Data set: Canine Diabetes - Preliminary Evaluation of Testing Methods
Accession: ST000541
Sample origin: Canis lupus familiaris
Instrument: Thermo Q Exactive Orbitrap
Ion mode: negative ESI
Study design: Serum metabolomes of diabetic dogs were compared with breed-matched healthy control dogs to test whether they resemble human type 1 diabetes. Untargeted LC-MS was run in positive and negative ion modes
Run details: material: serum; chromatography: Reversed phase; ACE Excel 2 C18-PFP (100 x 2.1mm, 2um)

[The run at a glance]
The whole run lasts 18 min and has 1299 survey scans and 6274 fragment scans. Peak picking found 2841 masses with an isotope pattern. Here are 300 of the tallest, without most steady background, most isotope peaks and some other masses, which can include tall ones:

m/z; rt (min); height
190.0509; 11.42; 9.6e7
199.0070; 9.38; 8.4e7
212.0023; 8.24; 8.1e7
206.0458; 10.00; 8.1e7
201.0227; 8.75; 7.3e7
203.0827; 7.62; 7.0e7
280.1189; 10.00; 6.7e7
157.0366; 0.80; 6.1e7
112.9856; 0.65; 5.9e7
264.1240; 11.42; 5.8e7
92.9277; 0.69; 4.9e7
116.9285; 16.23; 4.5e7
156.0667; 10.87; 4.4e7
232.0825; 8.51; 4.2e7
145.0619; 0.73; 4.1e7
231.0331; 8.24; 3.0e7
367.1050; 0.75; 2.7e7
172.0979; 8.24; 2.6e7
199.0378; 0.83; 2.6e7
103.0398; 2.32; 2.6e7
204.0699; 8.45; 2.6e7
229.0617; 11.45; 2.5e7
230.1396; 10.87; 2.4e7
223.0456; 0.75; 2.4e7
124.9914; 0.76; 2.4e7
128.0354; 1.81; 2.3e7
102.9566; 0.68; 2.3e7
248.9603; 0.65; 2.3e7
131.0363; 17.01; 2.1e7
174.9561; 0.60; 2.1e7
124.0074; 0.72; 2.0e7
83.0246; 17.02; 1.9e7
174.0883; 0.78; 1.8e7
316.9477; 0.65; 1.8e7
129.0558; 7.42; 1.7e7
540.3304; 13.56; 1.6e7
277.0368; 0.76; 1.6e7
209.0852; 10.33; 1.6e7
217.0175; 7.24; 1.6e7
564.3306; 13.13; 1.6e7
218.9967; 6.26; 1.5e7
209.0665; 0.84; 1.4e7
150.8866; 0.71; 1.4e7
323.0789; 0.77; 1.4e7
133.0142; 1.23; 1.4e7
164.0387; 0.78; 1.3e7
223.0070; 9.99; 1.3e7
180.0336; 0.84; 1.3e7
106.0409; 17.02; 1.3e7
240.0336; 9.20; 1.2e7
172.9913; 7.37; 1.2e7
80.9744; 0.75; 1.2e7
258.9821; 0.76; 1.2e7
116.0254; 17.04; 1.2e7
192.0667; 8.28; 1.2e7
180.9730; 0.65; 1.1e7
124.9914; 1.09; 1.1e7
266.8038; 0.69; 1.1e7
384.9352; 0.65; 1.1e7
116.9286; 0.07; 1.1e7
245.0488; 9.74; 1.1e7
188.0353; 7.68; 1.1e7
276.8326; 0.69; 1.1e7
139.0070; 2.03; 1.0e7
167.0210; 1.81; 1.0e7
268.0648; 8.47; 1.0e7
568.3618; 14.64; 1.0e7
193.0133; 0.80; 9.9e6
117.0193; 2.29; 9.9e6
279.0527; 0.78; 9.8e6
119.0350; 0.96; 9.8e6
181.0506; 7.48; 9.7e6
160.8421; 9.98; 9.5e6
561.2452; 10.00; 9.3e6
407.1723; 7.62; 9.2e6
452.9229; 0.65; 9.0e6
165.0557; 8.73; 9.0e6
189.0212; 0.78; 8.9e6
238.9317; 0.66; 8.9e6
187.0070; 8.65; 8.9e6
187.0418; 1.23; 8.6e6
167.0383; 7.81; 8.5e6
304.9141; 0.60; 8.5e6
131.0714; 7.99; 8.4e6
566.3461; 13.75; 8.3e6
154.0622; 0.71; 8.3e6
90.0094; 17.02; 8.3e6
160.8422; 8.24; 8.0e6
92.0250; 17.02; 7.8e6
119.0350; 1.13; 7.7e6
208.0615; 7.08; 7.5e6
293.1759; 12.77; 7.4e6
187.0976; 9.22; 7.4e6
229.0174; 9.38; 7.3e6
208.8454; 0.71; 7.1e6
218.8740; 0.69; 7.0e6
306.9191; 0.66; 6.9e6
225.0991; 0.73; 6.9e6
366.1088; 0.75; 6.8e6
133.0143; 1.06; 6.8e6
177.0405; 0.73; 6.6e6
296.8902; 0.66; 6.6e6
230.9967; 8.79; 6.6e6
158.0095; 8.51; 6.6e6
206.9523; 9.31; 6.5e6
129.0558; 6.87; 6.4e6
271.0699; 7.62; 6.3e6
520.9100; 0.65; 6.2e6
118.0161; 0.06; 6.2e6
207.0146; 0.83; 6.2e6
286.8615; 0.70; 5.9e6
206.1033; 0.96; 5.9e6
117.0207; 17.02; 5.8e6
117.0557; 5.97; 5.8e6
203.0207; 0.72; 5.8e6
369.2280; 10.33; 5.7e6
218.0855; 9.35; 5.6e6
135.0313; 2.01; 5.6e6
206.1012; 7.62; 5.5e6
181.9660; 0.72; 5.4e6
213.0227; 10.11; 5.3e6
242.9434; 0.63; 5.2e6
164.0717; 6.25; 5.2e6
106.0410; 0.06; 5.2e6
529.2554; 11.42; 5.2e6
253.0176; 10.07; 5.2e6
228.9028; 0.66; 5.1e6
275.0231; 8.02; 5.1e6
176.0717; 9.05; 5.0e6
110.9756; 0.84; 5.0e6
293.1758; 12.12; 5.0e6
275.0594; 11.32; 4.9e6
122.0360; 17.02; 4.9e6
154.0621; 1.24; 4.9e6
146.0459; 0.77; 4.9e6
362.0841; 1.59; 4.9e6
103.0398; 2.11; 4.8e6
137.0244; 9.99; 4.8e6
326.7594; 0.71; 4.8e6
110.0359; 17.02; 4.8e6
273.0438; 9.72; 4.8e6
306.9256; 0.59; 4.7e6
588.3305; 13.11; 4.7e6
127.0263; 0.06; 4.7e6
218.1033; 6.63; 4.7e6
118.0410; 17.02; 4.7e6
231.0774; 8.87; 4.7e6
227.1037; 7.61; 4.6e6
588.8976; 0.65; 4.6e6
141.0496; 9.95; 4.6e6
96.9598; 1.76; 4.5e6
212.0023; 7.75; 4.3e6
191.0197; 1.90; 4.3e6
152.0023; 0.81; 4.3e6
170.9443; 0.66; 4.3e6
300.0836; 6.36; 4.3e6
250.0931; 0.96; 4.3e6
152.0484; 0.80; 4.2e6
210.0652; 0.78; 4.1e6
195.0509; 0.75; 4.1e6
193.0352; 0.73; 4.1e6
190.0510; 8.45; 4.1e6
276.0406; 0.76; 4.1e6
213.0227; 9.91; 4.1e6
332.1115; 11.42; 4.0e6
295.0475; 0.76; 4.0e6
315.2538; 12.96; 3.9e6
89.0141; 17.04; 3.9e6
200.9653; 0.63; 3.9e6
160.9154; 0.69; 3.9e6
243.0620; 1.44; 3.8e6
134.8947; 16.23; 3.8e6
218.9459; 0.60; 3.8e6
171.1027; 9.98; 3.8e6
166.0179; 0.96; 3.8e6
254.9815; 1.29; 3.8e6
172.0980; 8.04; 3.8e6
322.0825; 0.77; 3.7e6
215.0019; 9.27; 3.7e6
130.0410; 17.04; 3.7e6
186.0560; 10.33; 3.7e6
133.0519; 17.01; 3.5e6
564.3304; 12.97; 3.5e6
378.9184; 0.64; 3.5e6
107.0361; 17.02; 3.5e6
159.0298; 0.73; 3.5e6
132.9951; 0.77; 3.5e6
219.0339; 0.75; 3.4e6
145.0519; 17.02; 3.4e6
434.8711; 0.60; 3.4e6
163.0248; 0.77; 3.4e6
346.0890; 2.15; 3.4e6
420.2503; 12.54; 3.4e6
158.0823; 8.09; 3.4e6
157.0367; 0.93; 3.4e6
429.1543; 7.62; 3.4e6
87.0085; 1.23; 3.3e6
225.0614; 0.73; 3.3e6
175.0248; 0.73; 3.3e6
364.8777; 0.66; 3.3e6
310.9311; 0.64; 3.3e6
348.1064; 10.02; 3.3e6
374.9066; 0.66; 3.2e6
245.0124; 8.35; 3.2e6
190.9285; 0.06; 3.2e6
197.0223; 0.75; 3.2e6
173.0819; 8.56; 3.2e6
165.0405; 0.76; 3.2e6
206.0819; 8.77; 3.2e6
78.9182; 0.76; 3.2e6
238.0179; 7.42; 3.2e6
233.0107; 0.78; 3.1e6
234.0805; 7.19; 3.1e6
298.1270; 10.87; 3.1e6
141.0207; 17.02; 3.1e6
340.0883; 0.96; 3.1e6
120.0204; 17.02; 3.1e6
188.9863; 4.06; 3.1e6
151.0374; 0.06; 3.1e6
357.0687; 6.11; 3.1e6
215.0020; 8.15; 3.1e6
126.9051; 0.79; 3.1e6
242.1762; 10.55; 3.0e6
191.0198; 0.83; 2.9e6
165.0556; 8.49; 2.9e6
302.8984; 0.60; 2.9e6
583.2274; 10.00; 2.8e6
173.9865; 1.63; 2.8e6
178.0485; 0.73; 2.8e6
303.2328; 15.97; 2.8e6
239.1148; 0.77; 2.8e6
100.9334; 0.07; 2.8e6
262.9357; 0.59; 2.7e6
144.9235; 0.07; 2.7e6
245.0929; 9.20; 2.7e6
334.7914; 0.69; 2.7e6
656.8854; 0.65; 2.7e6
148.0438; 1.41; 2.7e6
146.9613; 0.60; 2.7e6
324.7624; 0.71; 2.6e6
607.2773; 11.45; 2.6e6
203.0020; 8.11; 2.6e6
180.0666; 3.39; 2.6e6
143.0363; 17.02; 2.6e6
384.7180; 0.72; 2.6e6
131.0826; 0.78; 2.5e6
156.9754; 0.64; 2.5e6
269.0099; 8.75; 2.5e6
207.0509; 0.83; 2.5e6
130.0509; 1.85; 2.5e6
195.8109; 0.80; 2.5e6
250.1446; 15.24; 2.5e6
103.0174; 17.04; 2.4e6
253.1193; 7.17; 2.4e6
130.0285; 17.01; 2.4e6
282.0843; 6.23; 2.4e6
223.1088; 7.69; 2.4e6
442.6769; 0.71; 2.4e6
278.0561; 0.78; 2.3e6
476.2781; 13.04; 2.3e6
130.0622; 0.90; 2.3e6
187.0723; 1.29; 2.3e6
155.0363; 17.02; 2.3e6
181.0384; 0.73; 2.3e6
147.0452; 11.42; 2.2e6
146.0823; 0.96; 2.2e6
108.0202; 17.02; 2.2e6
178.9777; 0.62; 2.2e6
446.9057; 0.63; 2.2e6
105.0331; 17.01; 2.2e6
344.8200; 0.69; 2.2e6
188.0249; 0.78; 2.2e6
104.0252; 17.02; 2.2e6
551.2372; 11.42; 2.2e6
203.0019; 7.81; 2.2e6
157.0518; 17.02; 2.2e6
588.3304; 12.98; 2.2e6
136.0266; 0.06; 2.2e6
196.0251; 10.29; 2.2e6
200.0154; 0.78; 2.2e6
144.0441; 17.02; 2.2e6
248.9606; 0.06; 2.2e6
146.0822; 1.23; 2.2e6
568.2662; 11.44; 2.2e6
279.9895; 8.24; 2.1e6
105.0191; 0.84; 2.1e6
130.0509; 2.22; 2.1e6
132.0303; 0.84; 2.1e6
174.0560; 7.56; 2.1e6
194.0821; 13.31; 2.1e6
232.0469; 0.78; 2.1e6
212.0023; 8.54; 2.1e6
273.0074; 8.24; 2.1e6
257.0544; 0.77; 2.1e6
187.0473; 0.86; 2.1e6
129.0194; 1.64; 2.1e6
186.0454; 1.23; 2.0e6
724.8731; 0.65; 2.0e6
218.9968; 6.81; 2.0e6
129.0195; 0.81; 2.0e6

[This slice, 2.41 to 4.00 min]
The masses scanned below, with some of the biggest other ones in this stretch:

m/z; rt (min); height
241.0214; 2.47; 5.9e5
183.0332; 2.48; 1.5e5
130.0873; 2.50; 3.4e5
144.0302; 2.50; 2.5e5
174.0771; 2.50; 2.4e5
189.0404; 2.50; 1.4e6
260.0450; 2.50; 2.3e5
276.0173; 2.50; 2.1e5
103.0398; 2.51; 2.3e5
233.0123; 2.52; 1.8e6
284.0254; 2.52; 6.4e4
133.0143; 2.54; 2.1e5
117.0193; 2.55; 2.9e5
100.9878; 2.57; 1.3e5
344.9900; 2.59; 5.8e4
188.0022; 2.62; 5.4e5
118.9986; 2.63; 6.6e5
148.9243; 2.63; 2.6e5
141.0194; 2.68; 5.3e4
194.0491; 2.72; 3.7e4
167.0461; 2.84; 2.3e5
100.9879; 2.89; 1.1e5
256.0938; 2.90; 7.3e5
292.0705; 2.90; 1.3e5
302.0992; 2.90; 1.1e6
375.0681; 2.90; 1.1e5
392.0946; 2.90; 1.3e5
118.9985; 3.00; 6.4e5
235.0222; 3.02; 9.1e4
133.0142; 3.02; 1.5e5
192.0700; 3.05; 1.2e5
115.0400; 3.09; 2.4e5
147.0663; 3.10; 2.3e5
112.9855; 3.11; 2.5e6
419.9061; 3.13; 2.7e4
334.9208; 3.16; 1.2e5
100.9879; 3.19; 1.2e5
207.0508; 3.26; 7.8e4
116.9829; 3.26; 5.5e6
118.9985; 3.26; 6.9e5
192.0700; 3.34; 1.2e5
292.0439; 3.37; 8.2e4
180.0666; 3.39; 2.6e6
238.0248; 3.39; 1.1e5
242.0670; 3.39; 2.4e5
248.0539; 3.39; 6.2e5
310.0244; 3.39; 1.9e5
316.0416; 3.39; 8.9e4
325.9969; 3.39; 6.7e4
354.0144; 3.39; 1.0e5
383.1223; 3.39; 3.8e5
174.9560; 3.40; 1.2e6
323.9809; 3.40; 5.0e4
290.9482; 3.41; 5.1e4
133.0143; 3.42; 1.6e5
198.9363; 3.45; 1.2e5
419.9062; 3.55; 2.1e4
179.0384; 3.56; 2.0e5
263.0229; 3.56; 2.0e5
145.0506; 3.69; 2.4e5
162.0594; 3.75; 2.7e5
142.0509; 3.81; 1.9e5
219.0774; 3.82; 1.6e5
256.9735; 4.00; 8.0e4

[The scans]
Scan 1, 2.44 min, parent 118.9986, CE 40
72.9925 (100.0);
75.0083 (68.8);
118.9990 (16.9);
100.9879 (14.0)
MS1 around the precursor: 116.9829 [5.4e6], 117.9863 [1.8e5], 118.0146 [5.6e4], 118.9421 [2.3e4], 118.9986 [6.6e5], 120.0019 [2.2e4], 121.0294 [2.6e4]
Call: Composition C3H3O5-; not identified further.

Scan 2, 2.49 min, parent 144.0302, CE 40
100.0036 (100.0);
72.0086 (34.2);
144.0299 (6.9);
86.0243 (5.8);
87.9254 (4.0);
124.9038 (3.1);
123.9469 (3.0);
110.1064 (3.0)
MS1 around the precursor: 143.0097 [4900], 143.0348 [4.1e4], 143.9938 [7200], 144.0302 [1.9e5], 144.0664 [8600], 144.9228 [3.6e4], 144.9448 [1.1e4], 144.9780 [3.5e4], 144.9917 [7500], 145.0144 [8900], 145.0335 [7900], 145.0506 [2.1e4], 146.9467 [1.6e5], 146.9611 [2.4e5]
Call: Composition C5H6NO4-; not identified further. Likely class: Carboxylic acids and derivatives.

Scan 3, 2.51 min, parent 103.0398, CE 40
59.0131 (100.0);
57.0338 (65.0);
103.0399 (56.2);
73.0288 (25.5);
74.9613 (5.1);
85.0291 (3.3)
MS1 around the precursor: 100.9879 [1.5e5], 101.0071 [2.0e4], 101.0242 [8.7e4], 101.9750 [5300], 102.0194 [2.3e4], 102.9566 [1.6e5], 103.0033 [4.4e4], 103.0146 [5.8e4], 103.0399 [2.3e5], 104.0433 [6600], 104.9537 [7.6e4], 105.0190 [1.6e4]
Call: Composition C4H7O3-; not identified further. Likely class: Organooxygen compounds.

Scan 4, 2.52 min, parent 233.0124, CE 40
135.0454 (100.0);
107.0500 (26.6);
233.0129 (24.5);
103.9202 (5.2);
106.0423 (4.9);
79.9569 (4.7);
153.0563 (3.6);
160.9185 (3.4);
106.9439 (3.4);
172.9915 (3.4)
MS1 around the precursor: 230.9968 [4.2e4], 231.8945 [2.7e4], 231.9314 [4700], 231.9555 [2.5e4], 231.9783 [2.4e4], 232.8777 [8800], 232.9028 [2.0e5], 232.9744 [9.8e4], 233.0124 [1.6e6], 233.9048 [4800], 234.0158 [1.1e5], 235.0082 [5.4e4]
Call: Likely formula C8H10O6S ([M-H]-, ion C8H9O6S-). Likely class: Organic sulfuric acids and derivatives.
Possible structures for C8H10O6S [M-H]- (probability):
O=S(=O)(O)Oc1ccc(C(O)CO)cc1 (in silico) 0.19
none of these 0.81

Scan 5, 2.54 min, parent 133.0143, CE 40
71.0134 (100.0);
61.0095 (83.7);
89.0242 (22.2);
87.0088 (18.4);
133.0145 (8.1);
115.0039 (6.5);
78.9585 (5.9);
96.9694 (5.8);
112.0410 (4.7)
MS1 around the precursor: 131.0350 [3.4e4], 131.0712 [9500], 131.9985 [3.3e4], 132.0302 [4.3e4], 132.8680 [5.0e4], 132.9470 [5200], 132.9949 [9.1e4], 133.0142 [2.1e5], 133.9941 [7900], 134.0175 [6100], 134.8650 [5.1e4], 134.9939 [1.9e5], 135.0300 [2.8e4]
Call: Composition C4H5O5-; not identified further.

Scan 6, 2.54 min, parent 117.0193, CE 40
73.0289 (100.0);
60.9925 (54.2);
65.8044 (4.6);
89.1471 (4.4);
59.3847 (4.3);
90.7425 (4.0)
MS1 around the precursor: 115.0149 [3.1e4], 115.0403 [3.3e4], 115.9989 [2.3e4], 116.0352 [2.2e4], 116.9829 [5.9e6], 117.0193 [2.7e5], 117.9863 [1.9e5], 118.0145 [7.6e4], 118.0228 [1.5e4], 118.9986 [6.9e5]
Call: Composition C4H5O4-; not identified further. The spectrum may be mixed.

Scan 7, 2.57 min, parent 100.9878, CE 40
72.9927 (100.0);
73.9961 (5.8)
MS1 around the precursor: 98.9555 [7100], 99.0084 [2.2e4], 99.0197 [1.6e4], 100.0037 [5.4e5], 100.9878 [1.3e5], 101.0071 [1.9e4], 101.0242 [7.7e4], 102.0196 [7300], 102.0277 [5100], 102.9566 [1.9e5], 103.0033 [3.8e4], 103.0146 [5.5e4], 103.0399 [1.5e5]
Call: Likely formula C3H2O4 ([M-H]-, ion C3HO4-).
Possible structures (probability):
4-hydroxyoxetane-2,3-dione, O=C1OC(O)C1=O as [M-H]- 0.13
2,3-Dioxopropanoic acid, O=CC(=O)C(=O)O as [M-H]- 0.09
2,5,6-trioxatricyclo[2.1.1.01,4]hexan-3-ol, OC1OC23OC12O3 as [M-H]- 0.06
formyl 2-oxoacetate, O=COC(=O)C=O as [M-H]- 0.04
Tartronic acid, O=C(O)C(O)C(=O)O as [M-H-H2O]- 0.03
none of these 0.65

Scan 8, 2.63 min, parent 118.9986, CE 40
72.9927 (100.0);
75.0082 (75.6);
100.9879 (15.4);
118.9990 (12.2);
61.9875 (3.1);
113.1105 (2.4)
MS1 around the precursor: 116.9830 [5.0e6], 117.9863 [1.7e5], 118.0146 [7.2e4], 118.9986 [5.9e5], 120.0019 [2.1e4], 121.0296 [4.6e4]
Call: Composition C3H3O5-; not identified further.

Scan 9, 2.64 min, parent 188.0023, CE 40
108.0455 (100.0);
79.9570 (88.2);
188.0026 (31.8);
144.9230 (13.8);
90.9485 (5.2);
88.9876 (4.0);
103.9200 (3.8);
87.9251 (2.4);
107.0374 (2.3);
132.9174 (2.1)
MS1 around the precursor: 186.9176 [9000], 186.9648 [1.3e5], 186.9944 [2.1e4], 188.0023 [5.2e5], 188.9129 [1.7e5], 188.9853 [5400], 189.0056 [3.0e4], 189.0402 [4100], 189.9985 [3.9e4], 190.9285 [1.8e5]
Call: Likely formula C6H7NO4S ([M-H]-, ion C6H6NO4S-).
Possible structures for C6H7NO4S [M-H]- (probability):
(3-aminophenyl) hydrogen sulfate, Nc1cccc(OS(=O)(=O)O)c1 0.04
4-aminophenyl hydrogen sulfate, Nc1ccc(OS(=O)(=O)O)cc1 0.04
2-Aminophenyl sulfate, Nc1ccccc1OS(=O)(=O)O 0.04
none of these 0.88

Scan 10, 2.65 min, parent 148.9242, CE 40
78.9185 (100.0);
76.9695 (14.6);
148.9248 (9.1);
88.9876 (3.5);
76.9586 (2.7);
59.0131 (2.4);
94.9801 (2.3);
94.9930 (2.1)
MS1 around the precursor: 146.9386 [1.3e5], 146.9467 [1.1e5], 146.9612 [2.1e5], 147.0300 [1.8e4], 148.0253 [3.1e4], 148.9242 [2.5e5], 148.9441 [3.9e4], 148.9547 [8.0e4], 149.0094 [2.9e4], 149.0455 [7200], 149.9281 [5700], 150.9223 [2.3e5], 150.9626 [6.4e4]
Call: Likely formula C3H3BrO2 ([M-H]-, ion C3H2BrO2-).
Possible structures for C3H3BrO2 [M-H]- (probability):
2-bromo-3-hydroxyprop-2-enal, O=CC(Br)=CO 0.12
3-bromo-2E-acrylic acid, O=C(O)C=CBr 0.10
2-oxopropanoyl bromide, CC(=O)C(=O)Br 0.06
none of these 0.72

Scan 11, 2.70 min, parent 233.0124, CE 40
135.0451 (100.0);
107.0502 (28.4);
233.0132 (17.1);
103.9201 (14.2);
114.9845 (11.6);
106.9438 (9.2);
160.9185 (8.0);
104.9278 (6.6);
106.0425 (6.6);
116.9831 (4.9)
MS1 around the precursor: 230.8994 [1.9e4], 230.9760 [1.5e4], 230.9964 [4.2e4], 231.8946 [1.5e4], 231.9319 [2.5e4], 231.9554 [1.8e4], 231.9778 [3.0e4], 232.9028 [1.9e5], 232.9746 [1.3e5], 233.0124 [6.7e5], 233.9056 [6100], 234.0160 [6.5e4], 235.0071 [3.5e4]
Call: Likely formula C8H10O6S ([M-H]-, ion C8H9O6S-). Likely class: Organic sulfuric acids and derivatives.
Possible structures for C8H10O6S [M-H]- (probability):
O=S(=O)(O)Oc1ccc(C(O)CO)cc1 (in silico) 0.19
none of these 0.81

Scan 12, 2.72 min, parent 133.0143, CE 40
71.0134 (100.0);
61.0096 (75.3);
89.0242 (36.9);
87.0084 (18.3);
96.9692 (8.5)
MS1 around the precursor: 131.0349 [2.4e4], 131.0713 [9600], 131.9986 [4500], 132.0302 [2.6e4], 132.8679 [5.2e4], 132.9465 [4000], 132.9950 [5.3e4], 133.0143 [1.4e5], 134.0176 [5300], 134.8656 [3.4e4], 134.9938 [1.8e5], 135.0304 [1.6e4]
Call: Composition C4H5O5-; not identified further.

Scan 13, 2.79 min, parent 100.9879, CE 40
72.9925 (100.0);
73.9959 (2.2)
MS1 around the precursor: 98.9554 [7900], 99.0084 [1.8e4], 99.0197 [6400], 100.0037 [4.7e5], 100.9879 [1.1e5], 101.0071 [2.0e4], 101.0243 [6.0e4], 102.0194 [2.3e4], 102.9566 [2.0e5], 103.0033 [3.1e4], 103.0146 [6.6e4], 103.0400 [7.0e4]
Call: Likely formula C3H2O4 ([M-H]-, ion C3HO4-).
Possible structures (probability):
4-hydroxyoxetane-2,3-dione, O=C1OC(O)C1=O as [M-H]- 0.13
2,3-Dioxopropanoic acid, O=CC(=O)C(=O)O as [M-H]- 0.09
2,5,6-trioxatricyclo[2.1.1.01,4]hexan-3-ol, OC1OC23OC12O3 as [M-H]- 0.06
formyl 2-oxoacetate, O=COC(=O)C=O as [M-H]- 0.04
Tartronic acid, O=C(O)C(O)C(=O)O as [M-H-H2O]- 0.03
none of these 0.65

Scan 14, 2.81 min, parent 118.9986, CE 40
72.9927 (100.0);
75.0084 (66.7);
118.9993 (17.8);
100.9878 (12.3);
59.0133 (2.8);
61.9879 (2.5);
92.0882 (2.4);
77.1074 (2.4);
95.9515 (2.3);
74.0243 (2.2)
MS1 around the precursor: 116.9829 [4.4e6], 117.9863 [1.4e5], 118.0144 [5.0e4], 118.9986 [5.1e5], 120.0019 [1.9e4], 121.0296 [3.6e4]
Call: Composition C3H3O5-; not identified further.

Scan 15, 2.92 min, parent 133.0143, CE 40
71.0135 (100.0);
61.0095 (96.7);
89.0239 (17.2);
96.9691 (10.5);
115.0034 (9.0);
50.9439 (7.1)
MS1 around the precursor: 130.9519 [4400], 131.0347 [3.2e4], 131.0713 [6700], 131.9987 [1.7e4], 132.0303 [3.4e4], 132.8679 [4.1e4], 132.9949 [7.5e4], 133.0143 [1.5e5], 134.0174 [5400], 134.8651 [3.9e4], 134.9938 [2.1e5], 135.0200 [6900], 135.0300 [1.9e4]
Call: Composition C4H5O5-; not identified further.

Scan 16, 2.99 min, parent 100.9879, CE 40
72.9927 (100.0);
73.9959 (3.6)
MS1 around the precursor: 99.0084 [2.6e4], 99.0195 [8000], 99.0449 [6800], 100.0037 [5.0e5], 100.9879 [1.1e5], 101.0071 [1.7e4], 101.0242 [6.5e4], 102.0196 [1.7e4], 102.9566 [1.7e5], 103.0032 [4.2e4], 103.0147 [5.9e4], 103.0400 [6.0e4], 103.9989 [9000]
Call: Likely formula C3H2O4 ([M-H]-, ion C3HO4-).
Possible structures (probability):
4-hydroxyoxetane-2,3-dione, O=C1OC(O)C1=O as [M-H]- 0.13
2,3-Dioxopropanoic acid, O=CC(=O)C(=O)O as [M-H]- 0.09
2,5,6-trioxatricyclo[2.1.1.01,4]hexan-3-ol, OC1OC23OC12O3 as [M-H]- 0.06
formyl 2-oxoacetate, O=COC(=O)C=O as [M-H]- 0.04
Tartronic acid, O=C(O)C(O)C(=O)O as [M-H-H2O]- 0.03
none of these 0.65

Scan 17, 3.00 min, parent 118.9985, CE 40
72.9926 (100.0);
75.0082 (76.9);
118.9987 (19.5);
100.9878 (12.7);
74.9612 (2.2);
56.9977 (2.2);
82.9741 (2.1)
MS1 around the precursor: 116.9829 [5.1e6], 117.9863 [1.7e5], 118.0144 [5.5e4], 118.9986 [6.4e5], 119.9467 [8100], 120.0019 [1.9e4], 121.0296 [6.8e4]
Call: Composition C3H3O5-; not identified further.

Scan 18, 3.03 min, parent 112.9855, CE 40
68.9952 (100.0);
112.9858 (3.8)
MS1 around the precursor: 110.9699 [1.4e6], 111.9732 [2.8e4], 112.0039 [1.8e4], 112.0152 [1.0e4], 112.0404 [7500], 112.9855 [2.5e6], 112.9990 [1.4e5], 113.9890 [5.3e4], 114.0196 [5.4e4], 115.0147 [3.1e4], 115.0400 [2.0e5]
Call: [M-H]- of C2HF3O2, probably Trifluoroacetic acid, O=C(O)C(F)(F)F. Likely class: Carboxylic acids and derivatives. This scan alone may not settle the call.
Possible structures for C2HF3O2 [M-H]- (probability):
Trifluoroacetic acid, O=C(O)C(F)(F)F 0.76
none of these 0.24

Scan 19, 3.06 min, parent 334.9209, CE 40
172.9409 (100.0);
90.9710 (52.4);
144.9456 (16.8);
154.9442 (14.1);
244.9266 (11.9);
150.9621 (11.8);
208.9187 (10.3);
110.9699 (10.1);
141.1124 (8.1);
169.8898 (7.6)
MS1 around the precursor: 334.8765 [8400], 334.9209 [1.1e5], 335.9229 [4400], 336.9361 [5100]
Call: Likely inorganic or metal-containing ion.

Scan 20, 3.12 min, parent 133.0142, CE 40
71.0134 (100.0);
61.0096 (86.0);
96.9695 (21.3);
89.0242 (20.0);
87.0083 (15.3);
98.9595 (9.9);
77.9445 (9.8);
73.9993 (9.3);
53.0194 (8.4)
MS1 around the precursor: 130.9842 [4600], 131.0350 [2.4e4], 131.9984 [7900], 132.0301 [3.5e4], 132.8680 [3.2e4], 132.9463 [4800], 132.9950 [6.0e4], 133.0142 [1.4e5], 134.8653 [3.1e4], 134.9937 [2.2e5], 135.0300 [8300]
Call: Composition C4H5O5-; not identified further.

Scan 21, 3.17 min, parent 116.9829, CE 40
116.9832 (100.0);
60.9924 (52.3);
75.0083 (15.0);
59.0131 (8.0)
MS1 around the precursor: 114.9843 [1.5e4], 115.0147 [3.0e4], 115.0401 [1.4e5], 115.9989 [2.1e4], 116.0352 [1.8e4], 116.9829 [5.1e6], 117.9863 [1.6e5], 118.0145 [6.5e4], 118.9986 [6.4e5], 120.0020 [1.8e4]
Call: Likely formula C3H2O5 ([M-H]-, ion C3HO5-). Likely class: Carboxylic acids and derivatives.
Possible structures for C3H2O5 [M-H]- (probability):
carboxy 2-oxoacetate, O=CC(=O)OC(=O)O 0.16
O=C1OC(=O)C(O)O1 (in silico) 0.11
1,2,6,7-tetraoxaspiro[2.4]heptan-4-one, O=C1COOC12OO2 0.03
Mesoxalic acid, O=C(O)C(=O)C(=O)O 0.03
none of these 0.67

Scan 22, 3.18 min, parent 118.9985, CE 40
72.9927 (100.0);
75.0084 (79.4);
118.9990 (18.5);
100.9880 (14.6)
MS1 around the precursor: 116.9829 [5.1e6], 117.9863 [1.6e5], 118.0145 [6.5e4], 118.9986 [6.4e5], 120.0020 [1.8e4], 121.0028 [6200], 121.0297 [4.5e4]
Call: Composition C3H3O5-; not identified further.

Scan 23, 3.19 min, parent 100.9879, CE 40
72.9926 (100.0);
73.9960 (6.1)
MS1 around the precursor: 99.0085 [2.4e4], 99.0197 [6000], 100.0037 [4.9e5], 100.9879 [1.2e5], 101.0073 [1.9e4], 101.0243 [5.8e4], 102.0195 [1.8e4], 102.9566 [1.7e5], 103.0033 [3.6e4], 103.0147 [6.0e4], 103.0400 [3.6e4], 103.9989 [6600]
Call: Likely formula C3H2O4 ([M-H]-, ion C3HO4-).
Possible structures (probability):
4-hydroxyoxetane-2,3-dione, O=C1OC(O)C1=O as [M-H]- 0.13
2,3-Dioxopropanoic acid, O=CC(=O)C(=O)O as [M-H]- 0.09
2,5,6-trioxatricyclo[2.1.1.01,4]hexan-3-ol, OC1OC23OC12O3 as [M-H]- 0.06
formyl 2-oxoacetate, O=COC(=O)C=O as [M-H]- 0.04
Tartronic acid, O=C(O)C(O)C(=O)O as [M-H-H2O]- 0.03
none of these 0.65

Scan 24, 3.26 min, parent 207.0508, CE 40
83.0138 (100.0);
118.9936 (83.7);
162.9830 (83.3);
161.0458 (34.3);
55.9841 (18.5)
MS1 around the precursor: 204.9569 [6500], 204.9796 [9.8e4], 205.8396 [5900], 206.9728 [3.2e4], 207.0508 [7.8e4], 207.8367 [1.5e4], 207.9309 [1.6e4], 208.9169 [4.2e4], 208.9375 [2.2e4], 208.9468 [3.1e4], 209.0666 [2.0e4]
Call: Composition C7H11O7-; not identified further. Much of the strong signal is not assigned to this ion.

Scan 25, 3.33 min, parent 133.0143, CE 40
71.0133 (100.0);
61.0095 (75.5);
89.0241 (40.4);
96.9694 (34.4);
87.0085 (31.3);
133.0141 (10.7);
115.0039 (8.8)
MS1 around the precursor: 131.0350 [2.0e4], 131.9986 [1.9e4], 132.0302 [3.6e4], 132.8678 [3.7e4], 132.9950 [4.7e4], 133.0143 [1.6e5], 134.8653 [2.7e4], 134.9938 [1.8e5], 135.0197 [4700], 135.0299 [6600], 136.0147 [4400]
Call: Composition C4H5O5-; not identified further.

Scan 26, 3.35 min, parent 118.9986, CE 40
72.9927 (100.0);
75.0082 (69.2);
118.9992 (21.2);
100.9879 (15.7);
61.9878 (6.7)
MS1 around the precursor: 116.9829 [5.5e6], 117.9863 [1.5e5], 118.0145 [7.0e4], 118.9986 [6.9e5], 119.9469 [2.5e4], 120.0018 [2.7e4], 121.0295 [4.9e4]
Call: Composition C3H3O5-; not identified further.

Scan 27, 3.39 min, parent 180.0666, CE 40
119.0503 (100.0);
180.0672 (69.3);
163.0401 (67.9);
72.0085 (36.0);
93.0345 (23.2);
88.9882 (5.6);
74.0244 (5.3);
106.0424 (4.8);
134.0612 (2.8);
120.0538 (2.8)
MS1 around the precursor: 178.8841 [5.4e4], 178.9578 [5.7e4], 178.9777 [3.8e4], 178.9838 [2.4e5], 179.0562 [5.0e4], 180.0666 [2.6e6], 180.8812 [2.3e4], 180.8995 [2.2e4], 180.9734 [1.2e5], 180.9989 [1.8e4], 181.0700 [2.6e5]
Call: [M-H]- of Tyrosine (C9H11NO3); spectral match. C(=O)(O)C(N)Cc1ccc(O)cc1. Class: Organic acids and derivatives / Carboxylic acids and derivatives.

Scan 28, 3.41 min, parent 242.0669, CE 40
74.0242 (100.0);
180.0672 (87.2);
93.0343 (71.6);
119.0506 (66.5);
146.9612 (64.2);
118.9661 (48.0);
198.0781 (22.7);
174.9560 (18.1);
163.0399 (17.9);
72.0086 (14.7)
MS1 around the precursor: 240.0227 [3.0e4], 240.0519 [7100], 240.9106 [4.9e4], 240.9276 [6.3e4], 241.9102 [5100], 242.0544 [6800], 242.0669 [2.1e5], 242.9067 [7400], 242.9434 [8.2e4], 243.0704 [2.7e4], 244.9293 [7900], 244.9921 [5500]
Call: Composition C10H12NO6-; not identified further.

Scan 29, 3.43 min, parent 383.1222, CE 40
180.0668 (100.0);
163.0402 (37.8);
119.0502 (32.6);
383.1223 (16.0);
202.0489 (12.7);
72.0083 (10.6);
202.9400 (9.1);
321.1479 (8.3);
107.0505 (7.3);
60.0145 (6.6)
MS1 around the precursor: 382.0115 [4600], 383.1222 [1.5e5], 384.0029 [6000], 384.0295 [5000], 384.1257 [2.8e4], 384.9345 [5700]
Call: Comes out with scan 27, and together they fit one molecule, C9H11NO3, as [M-H]- there and [2M+Na-2H]- here. Formula C9H11NO3, ion [2M+Na-2H]-. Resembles Tyrosine (NC(Cc1ccc(O)cc1)C(=O)O) but not peak for peak; possibly an isomer. Class: Carboxylic acids and derivatives.

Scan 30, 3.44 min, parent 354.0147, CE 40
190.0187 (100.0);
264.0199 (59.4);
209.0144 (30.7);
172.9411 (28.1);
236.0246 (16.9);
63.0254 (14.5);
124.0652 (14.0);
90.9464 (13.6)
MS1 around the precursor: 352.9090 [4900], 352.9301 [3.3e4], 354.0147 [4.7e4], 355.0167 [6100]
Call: Formula C10H15NO9P2 ([M-H]-), rings plus double bonds: 5. No structure assigned.

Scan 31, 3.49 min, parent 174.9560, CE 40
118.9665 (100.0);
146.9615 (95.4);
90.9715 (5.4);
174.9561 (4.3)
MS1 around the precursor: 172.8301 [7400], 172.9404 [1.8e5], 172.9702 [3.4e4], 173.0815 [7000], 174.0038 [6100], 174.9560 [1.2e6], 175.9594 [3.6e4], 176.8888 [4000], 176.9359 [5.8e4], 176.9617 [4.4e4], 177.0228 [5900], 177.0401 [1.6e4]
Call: Reads as calcium adduct ion (CaC3H3O6-).

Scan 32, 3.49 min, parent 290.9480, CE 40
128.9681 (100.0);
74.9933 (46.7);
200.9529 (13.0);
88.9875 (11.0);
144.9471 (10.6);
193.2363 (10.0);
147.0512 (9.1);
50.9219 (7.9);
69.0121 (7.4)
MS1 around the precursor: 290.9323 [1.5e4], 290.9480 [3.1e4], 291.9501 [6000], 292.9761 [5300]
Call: Likely inorganic or metal-containing ion. This scan alone may not settle the call.

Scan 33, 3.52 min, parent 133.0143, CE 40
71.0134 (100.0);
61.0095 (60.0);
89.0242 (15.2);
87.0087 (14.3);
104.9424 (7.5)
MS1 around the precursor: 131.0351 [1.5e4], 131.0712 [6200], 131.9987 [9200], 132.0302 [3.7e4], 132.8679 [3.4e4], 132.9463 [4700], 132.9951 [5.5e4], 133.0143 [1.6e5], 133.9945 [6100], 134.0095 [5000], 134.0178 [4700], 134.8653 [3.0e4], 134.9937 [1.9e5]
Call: Composition C4H5O5-; not identified further.

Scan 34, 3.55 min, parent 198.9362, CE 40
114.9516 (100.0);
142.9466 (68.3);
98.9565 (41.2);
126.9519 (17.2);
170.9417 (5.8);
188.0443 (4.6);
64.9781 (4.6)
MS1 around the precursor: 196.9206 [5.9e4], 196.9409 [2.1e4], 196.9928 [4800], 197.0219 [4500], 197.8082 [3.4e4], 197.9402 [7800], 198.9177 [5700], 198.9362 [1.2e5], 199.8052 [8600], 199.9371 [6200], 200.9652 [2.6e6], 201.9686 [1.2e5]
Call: Likely inorganic or metal-containing ion.

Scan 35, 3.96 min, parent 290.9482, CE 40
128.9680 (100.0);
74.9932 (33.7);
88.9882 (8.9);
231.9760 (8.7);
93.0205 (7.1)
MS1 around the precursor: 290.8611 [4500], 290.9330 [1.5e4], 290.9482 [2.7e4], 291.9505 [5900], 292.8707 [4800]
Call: Likely inorganic or metal-containing ion.

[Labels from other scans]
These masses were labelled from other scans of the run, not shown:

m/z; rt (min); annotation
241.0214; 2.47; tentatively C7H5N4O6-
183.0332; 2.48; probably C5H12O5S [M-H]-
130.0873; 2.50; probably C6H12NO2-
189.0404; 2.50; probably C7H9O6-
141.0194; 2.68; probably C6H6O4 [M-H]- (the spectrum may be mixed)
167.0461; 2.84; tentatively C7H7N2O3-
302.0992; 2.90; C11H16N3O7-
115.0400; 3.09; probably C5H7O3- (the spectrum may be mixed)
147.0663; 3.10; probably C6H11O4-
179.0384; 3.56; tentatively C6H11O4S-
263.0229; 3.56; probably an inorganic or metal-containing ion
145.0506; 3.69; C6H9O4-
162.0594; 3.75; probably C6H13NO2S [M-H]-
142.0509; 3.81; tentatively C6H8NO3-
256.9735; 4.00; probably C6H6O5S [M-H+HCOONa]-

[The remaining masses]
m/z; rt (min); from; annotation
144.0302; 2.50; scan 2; C5H6NO4-
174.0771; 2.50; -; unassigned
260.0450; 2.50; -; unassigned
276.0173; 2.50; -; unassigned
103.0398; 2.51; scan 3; C4H7O3-
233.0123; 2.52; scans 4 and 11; probably C8H10O6S [M-H]-
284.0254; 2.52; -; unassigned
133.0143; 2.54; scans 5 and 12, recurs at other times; C4H5O5- (perhaps background, or a peak's tail)
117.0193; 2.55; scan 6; C4H5O4- (the spectrum may be mixed)
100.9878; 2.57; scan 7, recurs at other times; probably C3H2O4 [M-H]- (perhaps background, or a peak's tail)
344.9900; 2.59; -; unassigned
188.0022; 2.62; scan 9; probably C6H7NO4S [M-H]-
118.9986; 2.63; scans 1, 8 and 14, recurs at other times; C3H3O5- (perhaps background, or a peak's tail)
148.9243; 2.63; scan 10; probably C3H3BrO2 [M-H]-
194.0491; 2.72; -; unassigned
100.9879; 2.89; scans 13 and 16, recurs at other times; probably C3H2O4 [M-H]- (perhaps background, or a peak's tail)
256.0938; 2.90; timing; probably [M-H]- of the molecule that gives 302.0992 (C10H15N3O5)
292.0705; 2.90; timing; probably [M+Cl]- of the molecule that gives 302.0992 (C10H15N3O5)
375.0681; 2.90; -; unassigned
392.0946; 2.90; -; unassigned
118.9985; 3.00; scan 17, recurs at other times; C3H3O5- (perhaps background, or a peak's tail)
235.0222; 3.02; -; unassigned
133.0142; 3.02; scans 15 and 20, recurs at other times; C4H5O5- (perhaps background, or a peak's tail)
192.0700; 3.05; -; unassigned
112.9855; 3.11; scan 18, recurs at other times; likely Trifluoroacetic acid, C2HF3O2 [M-H]-, usually a lab contaminant (perhaps background, or a peak's tail)
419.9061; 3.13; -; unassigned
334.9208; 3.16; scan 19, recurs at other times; probably an inorganic or metal-containing ion (perhaps background, or a peak's tail)
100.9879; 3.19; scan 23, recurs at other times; probably C3H2O4 [M-H]- (perhaps background, or a peak's tail)
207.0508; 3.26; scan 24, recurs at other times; probably C7H11O7- (the spectrum may be mixed) (perhaps background, or a peak's tail)
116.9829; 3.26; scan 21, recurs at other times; probably C3H2O5 [M-H]- (perhaps background, or a peak's tail)
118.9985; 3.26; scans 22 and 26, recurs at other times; C3H3O5- (perhaps background, or a peak's tail)
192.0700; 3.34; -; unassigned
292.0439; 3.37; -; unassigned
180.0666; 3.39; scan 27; putatively Tyrosine, C9H11NO3 [M-H]-
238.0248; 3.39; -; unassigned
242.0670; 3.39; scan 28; C10H12NO6-
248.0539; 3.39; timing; probably [M-H+HCOONa]- of the molecule that gives 180.0666 (putatively Tyrosine)
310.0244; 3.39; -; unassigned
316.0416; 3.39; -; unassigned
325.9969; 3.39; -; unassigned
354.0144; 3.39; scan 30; probably C10H15NO9P2 [M-H]-
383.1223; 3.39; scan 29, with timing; probably [2M+Na-2H]- of the molecule that gives 180.0666 (putatively Tyrosine)
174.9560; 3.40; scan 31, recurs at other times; probably a calcium adduct ion (perhaps background, or a peak's tail)
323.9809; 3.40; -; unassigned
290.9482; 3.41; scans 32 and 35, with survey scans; probably an isotope peak of 288.9498
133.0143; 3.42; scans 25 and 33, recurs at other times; C4H5O5- (perhaps background, or a peak's tail)
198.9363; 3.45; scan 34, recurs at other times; probably an inorganic or metal-containing ion (perhaps background, or a peak's tail)
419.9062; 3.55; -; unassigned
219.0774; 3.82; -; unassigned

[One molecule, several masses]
- At 2.90 min, 3 masses probably come from one molecule, C10H15N3O5: 302.0992 [M+HCOO]-, 256.0938 [M-H]- and 292.0705 [M+Cl]-.
- At 3.39 min, 3 masses probably come from one molecule, putatively Tyrosine (C9H11NO3): 180.0666 [M-H]-, 248.0539 [M-H+HCOONa]- and 383.1223 [2M+Na-2H]-.